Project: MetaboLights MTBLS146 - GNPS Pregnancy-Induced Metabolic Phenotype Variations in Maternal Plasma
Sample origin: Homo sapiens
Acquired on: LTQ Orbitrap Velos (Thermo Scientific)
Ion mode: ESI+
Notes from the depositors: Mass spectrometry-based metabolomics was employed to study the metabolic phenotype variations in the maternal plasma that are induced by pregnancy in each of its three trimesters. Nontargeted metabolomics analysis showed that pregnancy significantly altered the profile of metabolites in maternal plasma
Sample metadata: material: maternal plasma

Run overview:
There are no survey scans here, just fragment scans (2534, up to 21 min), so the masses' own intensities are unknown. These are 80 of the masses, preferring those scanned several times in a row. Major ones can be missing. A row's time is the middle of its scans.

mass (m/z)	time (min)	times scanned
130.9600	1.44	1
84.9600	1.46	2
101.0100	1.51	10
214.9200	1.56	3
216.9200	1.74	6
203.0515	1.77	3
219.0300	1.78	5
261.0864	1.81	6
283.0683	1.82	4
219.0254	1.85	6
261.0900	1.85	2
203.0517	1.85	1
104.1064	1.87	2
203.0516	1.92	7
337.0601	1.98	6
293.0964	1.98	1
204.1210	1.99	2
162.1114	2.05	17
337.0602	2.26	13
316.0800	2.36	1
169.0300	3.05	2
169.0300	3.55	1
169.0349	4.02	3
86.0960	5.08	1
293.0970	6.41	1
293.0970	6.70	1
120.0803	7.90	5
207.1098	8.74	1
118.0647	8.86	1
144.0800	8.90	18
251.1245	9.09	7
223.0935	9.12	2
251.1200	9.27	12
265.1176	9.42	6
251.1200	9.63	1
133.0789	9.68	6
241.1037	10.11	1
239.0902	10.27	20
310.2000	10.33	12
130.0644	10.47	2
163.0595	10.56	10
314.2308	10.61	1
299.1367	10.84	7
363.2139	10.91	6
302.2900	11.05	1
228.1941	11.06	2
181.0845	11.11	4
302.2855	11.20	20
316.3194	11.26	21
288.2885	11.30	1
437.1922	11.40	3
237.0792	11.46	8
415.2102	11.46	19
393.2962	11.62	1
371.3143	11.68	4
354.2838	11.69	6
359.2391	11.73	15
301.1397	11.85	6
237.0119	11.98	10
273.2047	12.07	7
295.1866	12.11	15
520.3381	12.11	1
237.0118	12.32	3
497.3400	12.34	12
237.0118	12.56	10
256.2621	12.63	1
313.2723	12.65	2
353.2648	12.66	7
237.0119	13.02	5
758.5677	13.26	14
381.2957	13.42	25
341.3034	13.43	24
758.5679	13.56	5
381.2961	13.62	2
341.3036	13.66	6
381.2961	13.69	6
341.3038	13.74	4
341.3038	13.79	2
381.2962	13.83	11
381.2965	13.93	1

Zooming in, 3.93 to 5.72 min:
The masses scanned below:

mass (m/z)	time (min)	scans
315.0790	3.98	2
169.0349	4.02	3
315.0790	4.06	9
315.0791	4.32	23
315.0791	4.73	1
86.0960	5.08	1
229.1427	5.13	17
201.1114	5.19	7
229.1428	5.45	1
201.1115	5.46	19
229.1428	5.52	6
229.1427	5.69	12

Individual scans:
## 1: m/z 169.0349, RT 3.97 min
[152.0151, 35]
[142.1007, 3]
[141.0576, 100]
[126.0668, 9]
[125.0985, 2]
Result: Best ion formula, uncertain: C5H5N4O3+. This scan alone may not settle the call. Some main peaks are unassigned, so the spectrum may be mixed.

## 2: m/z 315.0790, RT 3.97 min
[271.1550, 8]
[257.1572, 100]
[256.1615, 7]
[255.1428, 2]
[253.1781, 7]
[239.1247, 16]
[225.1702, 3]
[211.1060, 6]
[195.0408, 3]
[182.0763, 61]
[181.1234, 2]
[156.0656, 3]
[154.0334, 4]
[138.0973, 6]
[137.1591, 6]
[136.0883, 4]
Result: Composition C10H16N2NaO8+; not identified further. This scan alone may not settle the call. Some main peaks are unassigned, so the spectrum may be mixed.

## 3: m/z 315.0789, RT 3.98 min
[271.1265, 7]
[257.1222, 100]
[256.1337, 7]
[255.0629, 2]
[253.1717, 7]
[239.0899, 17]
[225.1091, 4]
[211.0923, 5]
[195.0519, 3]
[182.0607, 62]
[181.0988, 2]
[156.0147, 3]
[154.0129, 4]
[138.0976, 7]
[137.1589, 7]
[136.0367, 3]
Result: Best ion formula, uncertain: C10H16N2NaO8+. This scan alone may not settle the call. Some main peaks are unassigned, so the spectrum may be mixed.

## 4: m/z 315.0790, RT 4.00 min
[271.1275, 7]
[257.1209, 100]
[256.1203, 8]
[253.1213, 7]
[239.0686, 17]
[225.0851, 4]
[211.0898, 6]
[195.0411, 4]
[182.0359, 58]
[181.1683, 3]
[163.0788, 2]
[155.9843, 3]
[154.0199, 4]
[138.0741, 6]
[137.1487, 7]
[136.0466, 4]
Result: Best ion formula, uncertain: C10H16N2NaO8+. This scan alone may not settle the call. Some main peaks are unassigned, so the spectrum may be mixed.

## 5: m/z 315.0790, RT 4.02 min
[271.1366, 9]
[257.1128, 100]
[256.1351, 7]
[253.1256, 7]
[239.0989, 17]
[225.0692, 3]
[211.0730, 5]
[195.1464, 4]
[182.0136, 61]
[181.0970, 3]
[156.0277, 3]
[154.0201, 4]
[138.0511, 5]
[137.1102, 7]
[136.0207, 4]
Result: Best ion formula, uncertain: C10H16N2NaO8+. This scan alone may not settle the call. Some main peaks are unassigned, so the spectrum may be mixed.

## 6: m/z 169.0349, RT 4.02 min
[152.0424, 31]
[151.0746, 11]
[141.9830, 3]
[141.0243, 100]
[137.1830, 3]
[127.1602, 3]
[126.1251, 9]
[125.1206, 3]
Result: Best ion formula, uncertain: C5H5N4O3+. This scan alone may not settle the call. Some main peaks are unassigned, so the spectrum may be mixed.

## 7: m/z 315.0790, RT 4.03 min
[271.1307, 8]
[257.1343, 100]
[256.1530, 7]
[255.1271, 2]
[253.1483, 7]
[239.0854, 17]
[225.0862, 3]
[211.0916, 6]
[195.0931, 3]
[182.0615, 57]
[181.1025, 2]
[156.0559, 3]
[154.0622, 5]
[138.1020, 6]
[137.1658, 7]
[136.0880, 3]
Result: Best ion formula, uncertain: C10H16N2NaO8+. This scan alone may not settle the call. Some main peaks are unassigned, so the spectrum may be mixed.

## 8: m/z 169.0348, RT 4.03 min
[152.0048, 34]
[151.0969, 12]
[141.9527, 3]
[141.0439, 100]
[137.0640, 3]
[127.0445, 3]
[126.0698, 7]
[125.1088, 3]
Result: Best ion formula, uncertain: C5H5N4O3+. This scan alone may not settle the call.

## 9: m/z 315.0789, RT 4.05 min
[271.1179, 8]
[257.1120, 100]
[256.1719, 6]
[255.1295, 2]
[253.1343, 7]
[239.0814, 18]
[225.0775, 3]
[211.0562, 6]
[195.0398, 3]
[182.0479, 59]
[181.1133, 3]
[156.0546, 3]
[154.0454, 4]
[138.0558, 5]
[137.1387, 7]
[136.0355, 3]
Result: Best ion formula, uncertain: C10H16N2NaO8+. This scan alone may not settle the call. Some main peaks are unassigned, so the spectrum may be mixed.

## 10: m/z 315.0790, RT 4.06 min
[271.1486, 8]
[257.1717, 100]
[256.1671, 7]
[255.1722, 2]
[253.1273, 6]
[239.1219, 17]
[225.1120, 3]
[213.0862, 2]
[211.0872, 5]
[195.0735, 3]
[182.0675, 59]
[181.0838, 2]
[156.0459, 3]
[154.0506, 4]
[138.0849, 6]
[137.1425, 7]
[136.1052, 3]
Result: Best ion formula, uncertain: C10H16N2NaO8+. This scan alone may not settle the call. Some main peaks are unassigned, so the spectrum may be mixed.

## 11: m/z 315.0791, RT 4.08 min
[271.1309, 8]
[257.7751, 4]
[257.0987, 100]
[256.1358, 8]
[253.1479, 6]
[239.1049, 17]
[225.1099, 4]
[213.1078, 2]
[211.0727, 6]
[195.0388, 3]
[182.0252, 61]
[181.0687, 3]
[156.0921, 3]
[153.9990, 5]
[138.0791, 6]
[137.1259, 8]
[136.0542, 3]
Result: Best ion formula, uncertain: C10H16N2NaO8+. This scan alone may not settle the call. Some main peaks are unassigned, so the spectrum may be mixed.

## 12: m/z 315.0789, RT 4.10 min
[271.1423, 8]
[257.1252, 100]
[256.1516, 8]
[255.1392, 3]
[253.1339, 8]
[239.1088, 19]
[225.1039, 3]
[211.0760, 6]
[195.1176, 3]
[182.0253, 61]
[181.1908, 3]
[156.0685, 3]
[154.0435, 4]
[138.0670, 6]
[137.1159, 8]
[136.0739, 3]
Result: Best ion formula, uncertain: C10H16N2NaO8+. This scan alone may not settle the call. Some main peaks are unassigned, so the spectrum may be mixed.

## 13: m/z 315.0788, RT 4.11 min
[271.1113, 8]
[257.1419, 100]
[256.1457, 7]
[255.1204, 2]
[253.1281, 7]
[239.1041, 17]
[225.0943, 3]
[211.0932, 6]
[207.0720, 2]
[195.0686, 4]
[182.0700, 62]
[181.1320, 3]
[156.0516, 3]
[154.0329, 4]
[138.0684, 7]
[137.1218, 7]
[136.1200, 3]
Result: Best ion formula, uncertain: C10H16N2NaO8+. This scan alone may not settle the call. Some main peaks are unassigned, so the spectrum may be mixed.

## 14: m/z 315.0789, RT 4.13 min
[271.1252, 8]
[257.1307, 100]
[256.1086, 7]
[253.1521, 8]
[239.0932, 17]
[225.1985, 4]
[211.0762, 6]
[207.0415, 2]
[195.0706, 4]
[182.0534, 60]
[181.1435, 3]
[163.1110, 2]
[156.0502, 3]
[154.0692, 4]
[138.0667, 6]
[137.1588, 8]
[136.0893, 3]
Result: Best ion formula, uncertain: C10H16N2NaO8+. This scan alone may not settle the call. Some main peaks are unassigned, so the spectrum may be mixed.

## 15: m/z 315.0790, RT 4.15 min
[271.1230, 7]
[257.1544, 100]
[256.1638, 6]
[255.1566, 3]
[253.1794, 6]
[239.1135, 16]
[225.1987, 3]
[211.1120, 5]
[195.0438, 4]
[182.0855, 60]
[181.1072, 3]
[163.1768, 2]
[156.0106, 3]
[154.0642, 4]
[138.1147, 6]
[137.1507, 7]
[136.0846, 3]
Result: Best ion formula, uncertain: C10H16N2NaO8+. This scan alone may not settle the call. Some main peaks are unassigned, so the spectrum may be mixed.

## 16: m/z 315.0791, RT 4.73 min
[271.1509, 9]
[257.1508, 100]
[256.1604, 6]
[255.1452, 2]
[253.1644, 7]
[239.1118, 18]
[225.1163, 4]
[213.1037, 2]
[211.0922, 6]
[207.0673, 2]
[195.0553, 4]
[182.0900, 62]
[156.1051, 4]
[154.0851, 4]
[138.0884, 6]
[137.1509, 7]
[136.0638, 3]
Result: Best ion formula, uncertain: C10H16N2NaO8+. This scan alone may not settle the call. Some main peaks are unassigned, so the spectrum may be mixed.

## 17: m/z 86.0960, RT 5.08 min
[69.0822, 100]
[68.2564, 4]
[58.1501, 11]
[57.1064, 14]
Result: Composition C5H12N+; not identified further. This scan alone may not settle the call. Some main peaks are unassigned, so the spectrum may be mixed.

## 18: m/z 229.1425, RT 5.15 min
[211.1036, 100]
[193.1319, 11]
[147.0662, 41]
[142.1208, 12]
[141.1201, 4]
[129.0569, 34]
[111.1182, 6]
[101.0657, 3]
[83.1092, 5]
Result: Composition C12H21O4+; not identified further. This scan alone may not settle the call. Some main peaks are unassigned, so the spectrum may be mixed.

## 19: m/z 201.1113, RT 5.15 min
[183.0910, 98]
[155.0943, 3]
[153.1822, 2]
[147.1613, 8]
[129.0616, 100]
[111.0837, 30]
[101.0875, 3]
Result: Best ion formula, uncertain: C10H17O4+. This scan alone may not settle the call. Some main peaks are unassigned, so the spectrum may be mixed.

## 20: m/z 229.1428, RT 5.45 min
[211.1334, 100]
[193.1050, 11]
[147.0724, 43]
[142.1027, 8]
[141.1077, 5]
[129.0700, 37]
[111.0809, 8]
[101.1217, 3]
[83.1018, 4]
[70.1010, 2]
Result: C12H21O4+; most likely C12H20O4 as [M+H]+. No structure assigned.
Peak assignments:
  m/z 111.0809 C7H11O+ (loss of C5H10O3)
  m/z 129.0700 C10H9+
  m/z 211.1334 C12H19O3+ (loss of H2O)

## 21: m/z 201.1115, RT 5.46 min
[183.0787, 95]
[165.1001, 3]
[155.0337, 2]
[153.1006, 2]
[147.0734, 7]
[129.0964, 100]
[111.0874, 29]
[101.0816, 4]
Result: Best ion formula, uncertain: C10H17O4+. This scan alone may not settle the call. Some main peaks are unassigned, so the spectrum may be mixed.

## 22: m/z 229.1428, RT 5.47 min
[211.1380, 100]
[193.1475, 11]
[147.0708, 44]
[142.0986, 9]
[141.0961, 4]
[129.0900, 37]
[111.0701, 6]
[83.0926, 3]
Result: Composition C12H21O4+; not identified further. This scan alone may not settle the call. Some main peaks are unassigned, so the spectrum may be mixed.

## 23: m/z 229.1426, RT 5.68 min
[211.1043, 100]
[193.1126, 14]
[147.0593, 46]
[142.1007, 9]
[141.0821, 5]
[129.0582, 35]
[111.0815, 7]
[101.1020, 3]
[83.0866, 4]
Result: Best ion formula, uncertain: C12H21O4+. This scan alone may not settle the call. Some main peaks are unassigned, so the spectrum may be mixed.

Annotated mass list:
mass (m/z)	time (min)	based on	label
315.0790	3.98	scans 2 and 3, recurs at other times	probably C10H16N2NaO8+ (the spectrum may be mixed) (perhaps background, or a peak's tail)
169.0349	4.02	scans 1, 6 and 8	tentatively C5H5N4O3+ (the spectrum may be mixed)
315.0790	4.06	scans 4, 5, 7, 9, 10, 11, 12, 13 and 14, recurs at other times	tentatively C10H16N2NaO8+ (the spectrum may be mixed) (perhaps background, or a peak's tail)
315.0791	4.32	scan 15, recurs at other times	tentatively C10H16N2NaO8+ (the spectrum may be mixed) (perhaps background, or a peak's tail)
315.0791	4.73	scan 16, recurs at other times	tentatively C10H16N2NaO8+ (the spectrum may be mixed) (perhaps background, or a peak's tail)
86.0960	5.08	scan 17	probably C5H12N+ (the spectrum may be mixed)
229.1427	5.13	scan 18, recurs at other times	probably C12H21O4+ (the spectrum may be mixed) (perhaps background, or a peak's tail)
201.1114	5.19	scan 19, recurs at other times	tentatively C10H17O4+ (the spectrum may be mixed) (perhaps background, or a peak's tail)
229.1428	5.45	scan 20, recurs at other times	probably C12H20O4 [M+H]+ (perhaps background, or a peak's tail)
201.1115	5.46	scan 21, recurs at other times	tentatively C10H17O4+ (the spectrum may be mixed) (perhaps background, or a peak's tail)
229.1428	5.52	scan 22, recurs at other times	probably C12H21O4+ (the spectrum may be mixed) (perhaps background, or a peak's tail)
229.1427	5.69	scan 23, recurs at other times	tentatively C12H21O4+ (the spectrum may be mixed) (perhaps background, or a peak's tail)